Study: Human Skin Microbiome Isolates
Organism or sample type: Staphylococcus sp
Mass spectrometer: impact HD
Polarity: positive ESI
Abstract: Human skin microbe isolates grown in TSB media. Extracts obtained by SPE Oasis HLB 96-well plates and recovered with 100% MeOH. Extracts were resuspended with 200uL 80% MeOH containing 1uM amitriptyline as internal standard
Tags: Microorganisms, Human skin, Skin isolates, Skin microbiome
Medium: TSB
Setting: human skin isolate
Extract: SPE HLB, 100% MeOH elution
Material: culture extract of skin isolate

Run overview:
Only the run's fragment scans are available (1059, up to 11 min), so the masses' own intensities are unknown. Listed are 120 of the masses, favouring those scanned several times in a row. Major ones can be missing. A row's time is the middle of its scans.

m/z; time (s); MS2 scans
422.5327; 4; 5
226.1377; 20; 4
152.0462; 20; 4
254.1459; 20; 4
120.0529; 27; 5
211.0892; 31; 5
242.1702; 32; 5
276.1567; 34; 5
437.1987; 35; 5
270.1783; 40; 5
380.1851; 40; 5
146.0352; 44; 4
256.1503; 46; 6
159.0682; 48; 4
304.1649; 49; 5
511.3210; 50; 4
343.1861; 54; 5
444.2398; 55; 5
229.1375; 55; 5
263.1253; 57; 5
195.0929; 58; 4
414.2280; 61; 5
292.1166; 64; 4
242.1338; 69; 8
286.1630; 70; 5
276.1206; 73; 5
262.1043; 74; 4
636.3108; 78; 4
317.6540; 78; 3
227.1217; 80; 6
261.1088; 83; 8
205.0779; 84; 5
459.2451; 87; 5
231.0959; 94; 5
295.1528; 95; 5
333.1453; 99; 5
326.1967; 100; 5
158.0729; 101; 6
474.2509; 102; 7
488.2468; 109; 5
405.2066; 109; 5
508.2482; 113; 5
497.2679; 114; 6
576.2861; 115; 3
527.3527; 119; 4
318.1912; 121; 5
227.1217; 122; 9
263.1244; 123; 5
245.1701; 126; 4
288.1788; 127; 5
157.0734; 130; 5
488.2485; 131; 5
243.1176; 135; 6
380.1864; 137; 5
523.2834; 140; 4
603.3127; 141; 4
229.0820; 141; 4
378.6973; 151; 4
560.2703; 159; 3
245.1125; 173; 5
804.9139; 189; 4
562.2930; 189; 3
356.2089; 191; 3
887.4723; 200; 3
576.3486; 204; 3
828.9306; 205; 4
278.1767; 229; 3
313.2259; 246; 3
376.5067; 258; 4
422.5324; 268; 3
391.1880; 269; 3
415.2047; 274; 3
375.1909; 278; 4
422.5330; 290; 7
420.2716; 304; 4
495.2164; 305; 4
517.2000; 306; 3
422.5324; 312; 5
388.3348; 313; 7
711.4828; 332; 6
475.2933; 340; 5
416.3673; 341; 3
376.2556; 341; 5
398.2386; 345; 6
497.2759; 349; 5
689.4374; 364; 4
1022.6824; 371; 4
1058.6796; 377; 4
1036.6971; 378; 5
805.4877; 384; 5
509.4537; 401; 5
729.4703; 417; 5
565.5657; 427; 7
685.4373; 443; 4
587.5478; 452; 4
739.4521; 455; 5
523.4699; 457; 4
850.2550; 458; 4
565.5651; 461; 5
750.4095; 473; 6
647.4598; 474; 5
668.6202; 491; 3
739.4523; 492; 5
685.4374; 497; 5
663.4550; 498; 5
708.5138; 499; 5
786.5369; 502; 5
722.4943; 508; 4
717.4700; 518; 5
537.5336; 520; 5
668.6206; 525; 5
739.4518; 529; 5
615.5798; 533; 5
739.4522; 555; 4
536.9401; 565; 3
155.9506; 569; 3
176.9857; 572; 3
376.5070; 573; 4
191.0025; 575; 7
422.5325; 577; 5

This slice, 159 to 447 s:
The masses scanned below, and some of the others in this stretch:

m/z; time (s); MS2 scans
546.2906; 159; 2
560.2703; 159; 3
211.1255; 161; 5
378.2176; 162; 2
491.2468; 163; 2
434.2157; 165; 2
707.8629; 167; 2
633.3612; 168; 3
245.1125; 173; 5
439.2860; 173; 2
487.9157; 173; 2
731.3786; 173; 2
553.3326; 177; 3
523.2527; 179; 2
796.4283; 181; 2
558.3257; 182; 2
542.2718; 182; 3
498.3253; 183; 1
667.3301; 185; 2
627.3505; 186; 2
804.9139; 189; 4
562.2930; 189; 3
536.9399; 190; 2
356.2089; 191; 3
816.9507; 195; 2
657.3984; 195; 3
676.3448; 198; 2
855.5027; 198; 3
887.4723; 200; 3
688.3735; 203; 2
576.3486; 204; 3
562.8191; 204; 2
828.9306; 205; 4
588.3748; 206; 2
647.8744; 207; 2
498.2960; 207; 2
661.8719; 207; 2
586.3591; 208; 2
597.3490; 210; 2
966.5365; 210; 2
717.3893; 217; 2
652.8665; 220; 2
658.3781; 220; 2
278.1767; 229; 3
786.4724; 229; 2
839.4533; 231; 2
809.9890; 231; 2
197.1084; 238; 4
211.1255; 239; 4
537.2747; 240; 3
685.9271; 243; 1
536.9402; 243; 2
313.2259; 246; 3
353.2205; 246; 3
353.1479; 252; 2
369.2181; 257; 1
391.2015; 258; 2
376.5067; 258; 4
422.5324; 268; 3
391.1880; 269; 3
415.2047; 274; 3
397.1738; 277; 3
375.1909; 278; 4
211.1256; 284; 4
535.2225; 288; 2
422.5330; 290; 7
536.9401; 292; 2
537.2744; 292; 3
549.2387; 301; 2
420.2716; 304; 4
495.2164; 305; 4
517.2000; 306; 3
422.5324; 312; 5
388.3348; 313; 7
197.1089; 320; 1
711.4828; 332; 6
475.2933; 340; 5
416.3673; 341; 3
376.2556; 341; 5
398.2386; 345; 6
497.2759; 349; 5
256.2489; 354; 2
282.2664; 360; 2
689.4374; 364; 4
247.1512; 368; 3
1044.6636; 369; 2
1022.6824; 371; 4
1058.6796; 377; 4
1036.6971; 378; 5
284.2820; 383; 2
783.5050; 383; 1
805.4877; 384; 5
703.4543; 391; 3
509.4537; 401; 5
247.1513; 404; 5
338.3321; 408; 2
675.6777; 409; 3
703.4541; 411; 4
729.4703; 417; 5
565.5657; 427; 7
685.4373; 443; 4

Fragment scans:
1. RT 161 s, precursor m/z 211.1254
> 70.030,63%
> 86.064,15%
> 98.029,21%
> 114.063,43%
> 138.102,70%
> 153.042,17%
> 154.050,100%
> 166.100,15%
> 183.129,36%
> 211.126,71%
No annotation.

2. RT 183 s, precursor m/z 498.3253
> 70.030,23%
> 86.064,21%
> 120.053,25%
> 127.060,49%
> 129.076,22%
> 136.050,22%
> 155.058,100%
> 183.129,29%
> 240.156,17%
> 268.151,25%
Small ions: 136.050 C6H6N3O+.

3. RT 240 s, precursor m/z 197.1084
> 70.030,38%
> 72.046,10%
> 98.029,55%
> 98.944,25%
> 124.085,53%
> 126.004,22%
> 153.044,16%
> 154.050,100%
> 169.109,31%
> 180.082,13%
Losses from the precursor: NH3 to 180.082.

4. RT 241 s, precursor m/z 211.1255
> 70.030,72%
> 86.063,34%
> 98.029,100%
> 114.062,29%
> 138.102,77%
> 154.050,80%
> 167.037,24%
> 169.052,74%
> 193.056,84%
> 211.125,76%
No confident match or formula.

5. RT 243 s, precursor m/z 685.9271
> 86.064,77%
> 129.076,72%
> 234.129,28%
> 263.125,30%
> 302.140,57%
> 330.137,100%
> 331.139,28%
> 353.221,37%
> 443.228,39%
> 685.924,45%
Unassigned.

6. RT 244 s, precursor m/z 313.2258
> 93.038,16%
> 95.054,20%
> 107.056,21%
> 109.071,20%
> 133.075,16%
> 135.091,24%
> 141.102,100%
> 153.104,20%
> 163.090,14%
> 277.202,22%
Small ions: 141.102 C7H13N2O+, 135.091 C8H11N2+.

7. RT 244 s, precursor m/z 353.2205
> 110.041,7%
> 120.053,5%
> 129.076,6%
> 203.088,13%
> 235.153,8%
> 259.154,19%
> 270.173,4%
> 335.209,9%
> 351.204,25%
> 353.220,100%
Losses from the precursor: H2O to 335.209.

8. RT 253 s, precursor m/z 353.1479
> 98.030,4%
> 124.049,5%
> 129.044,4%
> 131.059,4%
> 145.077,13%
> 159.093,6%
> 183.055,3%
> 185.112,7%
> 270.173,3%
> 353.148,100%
Best ion formula, uncertain: C18H22N2NaO4+. A better scan would help confirm this.

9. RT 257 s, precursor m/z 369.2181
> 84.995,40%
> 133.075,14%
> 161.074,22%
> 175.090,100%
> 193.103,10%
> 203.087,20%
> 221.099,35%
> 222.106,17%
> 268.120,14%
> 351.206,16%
Losses from the precursor: H2O to 351.206.

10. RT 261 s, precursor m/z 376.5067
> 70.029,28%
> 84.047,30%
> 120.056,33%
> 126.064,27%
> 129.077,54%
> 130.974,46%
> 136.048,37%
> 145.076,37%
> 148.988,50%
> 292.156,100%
Likely inorganic or metal-containing ion. A better scan would help confirm this. (p = 0.78)

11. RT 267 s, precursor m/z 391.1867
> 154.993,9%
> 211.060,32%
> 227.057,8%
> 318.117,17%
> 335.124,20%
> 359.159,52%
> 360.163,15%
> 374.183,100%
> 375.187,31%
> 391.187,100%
Losses from the precursor: CH4O to 359.159, C4H8 to 335.124.

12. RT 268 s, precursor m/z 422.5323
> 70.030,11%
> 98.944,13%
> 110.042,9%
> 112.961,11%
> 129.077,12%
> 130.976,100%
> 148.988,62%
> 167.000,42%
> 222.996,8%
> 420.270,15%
Likely inorganic or metal-containing ion. (p = 0.80)

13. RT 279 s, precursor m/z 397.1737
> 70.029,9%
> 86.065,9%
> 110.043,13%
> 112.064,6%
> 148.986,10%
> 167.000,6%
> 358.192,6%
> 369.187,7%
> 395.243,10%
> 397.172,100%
Best ion formula, uncertain: C20H26N2NaO5+. A better scan would help confirm this.

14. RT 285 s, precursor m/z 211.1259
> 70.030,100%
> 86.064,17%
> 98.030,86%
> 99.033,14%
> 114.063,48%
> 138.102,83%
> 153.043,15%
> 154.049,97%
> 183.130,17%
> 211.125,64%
Losses from the precursor: CO to 183.130.

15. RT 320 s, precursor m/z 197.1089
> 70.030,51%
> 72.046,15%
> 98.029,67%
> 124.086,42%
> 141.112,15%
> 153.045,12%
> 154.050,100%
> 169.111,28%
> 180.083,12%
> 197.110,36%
Losses from the precursor: NH3 to 180.083.

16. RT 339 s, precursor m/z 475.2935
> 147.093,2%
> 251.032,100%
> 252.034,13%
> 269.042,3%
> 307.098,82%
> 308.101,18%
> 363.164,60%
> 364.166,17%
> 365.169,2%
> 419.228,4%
Best ion formula, uncertain: C26H35N8O+. This ion alone may not settle the call. Some main peaks are unassigned, so the spectrum may be mixed.

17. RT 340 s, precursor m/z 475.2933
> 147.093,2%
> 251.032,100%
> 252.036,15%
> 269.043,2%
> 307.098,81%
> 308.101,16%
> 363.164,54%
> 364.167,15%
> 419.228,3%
Best ion formula, uncertain: C26H35N8O+. This ion alone may not settle the call. Some main peaks are unassigned, so the spectrum may be mixed.

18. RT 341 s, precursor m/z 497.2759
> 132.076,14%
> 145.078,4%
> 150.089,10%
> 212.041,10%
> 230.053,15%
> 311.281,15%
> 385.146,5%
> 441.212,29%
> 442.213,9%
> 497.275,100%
Best ion formula, uncertain: C26H34N8NaO+. A better scan would help confirm this. (p = 0.78).
Annotated peaks:
- 150.089 = C7H13NNaO+
- 212.041 = C7H5N6NaO+•
- 441.212 = C22H26N8NaO+ (loss of C4H8)
- 497.275 = precursor

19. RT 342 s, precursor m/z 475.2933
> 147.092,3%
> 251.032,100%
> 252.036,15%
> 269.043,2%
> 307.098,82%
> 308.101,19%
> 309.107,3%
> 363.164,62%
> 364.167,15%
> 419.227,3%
Best ion formula, uncertain: C26H35N8O+. This ion alone may not settle the call. Some main peaks are unassigned, so the spectrum may be mixed.

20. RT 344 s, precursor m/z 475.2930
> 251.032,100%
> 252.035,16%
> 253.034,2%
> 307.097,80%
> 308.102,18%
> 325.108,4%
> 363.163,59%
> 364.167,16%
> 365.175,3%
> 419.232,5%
Best ion formula, uncertain: C26H35N8O+. This ion alone may not settle the call. Some main peaks are unassigned, so the spectrum may be mixed.

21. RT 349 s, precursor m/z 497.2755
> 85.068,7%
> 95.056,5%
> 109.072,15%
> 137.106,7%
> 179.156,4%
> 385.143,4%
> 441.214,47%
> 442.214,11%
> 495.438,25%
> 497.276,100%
Best ion formula, uncertain: C27H37N4O5+. A better scan would help confirm this. (p = 0.70).
Annotated peaks:
- 441.214 = C23H29N4O5+ (loss of C4H8)
- 497.276 = precursor

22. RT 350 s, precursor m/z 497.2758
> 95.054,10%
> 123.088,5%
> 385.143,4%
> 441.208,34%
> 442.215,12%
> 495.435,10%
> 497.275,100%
Best ion formula, uncertain: C27H37N4O5+. A better scan would help confirm this.

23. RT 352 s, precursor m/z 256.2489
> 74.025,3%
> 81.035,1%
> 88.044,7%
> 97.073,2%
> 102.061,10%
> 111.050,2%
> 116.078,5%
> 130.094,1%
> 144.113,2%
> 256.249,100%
Unassigned.

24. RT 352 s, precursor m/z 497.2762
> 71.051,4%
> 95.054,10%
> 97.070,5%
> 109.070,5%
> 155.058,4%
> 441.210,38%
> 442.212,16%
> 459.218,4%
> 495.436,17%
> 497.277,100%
Best ion formula, uncertain: C27H37N4O5+. A better scan would help confirm this.

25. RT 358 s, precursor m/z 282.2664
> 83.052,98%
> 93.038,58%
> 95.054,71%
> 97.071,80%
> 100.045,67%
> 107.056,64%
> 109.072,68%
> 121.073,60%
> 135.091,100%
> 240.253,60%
Unknown.

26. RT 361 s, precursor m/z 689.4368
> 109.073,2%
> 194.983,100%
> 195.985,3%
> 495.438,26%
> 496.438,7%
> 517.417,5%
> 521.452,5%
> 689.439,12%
Best ion formula, uncertain: C34H67NaO10P+.
Annotated peaks:
- 495.438 = C29H60NaO4+
- 689.439 = precursor

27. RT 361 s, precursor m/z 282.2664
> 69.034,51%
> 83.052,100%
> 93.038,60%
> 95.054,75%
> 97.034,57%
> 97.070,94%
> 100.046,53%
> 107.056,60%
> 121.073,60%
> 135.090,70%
No annotation.

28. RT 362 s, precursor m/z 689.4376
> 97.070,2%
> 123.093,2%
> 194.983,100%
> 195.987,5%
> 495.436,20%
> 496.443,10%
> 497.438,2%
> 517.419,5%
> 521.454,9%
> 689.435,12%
Ion formula C34H67NaO10P+; adduct and structure open. This ion alone may not settle the call.

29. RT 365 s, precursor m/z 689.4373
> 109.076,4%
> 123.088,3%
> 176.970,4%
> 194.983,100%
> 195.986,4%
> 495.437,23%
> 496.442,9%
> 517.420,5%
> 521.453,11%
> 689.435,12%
Ion formula C34H67NaO10P+; adduct and structure open. This ion alone may not settle the call.

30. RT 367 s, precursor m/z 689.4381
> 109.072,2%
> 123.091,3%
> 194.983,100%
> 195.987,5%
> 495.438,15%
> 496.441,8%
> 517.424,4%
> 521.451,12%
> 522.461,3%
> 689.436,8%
Ion formula C34H67NaO10P+; adduct and structure open. This ion alone may not settle the call.

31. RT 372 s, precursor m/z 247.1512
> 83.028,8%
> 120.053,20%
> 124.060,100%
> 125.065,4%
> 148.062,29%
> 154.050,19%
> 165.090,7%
No annotation.

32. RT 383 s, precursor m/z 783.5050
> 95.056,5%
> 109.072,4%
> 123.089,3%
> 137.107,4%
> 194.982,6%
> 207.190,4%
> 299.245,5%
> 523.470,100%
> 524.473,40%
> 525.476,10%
Best ion formula, uncertain: C39H76O13P+.

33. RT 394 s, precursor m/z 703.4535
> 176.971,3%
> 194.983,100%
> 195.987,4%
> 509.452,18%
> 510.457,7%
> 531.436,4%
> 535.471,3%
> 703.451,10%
Best ion formula, uncertain: C35H69NaO10P+.
Annotated peaks:
- 509.452 = C30H62NaO4+
- 703.451 = precursor

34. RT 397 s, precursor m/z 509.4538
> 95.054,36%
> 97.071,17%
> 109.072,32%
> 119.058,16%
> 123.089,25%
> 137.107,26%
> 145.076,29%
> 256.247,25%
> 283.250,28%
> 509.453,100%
Small ions: 145.076 C9H9N2+, 137.107 C8H13N2+.

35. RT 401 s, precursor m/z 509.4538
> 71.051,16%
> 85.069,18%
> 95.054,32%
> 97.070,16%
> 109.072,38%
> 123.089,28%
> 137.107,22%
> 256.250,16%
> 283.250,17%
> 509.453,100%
Small ions: 137.107 C8H13N2+.

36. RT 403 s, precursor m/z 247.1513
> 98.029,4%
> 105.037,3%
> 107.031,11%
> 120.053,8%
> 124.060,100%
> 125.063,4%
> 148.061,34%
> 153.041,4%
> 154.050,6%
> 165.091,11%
No annotation.

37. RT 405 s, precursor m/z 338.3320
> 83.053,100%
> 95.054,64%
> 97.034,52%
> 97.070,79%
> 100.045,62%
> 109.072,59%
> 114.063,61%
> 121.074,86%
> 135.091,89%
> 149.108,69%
No annotation.

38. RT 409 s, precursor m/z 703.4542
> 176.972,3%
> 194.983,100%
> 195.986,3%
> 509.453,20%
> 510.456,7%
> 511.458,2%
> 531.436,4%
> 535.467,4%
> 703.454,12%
Best ion formula, uncertain: C35H69NaO10P+. This ion alone may not settle the call.

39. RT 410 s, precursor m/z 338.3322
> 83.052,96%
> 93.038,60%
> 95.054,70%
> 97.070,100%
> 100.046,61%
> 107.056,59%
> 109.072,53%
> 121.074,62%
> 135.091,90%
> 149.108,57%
Unassigned.

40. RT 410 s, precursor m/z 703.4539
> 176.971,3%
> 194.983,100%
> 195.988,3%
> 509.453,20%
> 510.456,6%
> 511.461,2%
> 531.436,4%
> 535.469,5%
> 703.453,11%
Best ion formula, uncertain: C35H69NaO10P+. This ion alone may not settle the call.

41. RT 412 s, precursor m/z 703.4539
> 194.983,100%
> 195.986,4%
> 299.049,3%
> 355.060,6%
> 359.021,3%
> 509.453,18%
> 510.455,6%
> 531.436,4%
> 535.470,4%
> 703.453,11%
Best ion formula, uncertain: C35H69NaO10P+.
Annotated peaks:
- 509.453 = C30H62NaO4+
- 535.470 = C32H64NaO4+
- 703.453 = precursor

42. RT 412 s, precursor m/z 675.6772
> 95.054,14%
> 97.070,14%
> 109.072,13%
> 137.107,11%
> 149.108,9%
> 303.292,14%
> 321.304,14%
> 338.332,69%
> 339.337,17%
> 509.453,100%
Small ions: 137.107 C8H13N2+.

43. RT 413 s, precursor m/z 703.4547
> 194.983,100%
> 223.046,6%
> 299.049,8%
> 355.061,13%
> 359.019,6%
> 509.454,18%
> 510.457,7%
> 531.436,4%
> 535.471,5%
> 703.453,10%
Best ion formula, uncertain: C35H69NaO10P+.
Annotated peaks:
- 509.454 = C30H62NaO4+
- 703.453 = precursor

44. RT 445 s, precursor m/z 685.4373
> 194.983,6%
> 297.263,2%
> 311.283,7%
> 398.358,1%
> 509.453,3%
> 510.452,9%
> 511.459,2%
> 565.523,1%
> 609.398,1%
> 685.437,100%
Ion formula C42H63NaO4P+; adduct and structure open. This ion alone may not settle the call.

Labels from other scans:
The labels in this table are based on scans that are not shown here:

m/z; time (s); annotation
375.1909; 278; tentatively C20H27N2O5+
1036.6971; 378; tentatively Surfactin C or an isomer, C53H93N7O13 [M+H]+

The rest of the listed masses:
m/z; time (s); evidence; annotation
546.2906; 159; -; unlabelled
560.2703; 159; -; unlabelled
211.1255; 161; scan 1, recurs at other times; unlabelled (perhaps background, or a peak's tail)
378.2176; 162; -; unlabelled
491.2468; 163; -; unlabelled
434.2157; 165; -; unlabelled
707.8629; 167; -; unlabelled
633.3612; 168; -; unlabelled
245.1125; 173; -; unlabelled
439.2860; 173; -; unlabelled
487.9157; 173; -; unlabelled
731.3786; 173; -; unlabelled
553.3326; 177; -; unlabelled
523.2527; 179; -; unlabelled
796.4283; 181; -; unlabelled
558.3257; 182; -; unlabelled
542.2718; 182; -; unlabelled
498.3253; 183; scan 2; unlabelled
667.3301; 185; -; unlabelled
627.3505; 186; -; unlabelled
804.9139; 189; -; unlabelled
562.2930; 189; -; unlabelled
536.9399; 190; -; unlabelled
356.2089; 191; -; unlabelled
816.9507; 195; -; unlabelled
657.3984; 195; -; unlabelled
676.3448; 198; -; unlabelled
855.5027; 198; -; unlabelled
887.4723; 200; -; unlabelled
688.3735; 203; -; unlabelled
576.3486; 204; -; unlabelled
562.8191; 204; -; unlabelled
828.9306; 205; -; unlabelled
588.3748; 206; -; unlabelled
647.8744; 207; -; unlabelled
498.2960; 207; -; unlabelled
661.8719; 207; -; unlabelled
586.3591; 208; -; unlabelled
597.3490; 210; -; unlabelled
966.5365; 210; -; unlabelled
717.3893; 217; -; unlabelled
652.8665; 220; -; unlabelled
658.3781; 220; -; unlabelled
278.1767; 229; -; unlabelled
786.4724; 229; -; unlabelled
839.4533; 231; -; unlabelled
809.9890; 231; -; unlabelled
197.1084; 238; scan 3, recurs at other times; unlabelled (perhaps background, or a peak's tail)
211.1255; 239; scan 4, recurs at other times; unlabelled (perhaps background, or a peak's tail)
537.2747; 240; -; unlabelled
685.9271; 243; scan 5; unlabelled
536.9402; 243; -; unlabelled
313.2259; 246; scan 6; unlabelled
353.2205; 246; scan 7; unlabelled
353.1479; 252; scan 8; tentatively C18H22N2NaO4+
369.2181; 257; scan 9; unlabelled
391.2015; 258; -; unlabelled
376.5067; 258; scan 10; probably an inorganic or metal-containing ion
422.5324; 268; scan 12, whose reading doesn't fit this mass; unlabelled
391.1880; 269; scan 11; unlabelled
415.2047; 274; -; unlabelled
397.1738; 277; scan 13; tentatively C20H26N2NaO5+
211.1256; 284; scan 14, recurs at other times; unlabelled (perhaps background, or a peak's tail)
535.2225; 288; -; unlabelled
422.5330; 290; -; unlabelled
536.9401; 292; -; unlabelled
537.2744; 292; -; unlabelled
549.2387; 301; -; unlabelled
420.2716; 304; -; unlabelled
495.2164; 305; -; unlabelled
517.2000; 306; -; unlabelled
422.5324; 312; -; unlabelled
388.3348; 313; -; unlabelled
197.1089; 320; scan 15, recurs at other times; unlabelled (perhaps background, or a peak's tail)
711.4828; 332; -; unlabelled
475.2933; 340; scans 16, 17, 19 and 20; tentatively C26H35N8O+ (the spectrum may be mixed)
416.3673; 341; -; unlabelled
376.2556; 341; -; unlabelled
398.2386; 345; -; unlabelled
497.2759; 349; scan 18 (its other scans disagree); tentatively C26H34N8NaO+
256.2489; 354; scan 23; unlabelled
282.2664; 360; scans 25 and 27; unlabelled
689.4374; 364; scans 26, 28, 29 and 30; tentatively C34H67NaO10P+
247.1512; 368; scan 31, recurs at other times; unlabelled (perhaps background, or a peak's tail)
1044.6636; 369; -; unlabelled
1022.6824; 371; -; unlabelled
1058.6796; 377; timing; probably [M+Na]+ of the molecule that gives 1036.6971 (tentatively Surfactin C or an isomer)
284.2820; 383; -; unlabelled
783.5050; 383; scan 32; tentatively C39H76O13P+
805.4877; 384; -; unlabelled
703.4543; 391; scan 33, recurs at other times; tentatively C35H69NaO10P+ (perhaps background, or a peak's tail)
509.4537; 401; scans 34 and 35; unlabelled
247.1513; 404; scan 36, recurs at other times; unlabelled (perhaps background, or a peak's tail)
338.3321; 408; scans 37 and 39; unlabelled
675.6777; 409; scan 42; unlabelled
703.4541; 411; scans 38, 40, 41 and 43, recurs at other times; tentatively C35H69NaO10P+ (perhaps background, or a peak's tail)
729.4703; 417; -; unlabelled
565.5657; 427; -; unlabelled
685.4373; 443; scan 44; probably C42H63NaO4P+

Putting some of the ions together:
- At 378 s, 2 masses probably come from one molecule, tentatively Surfactin C or an isomer (C53H93N7O13): 1036.6971 [M+H]+ and 1058.6796 [M+Na]+.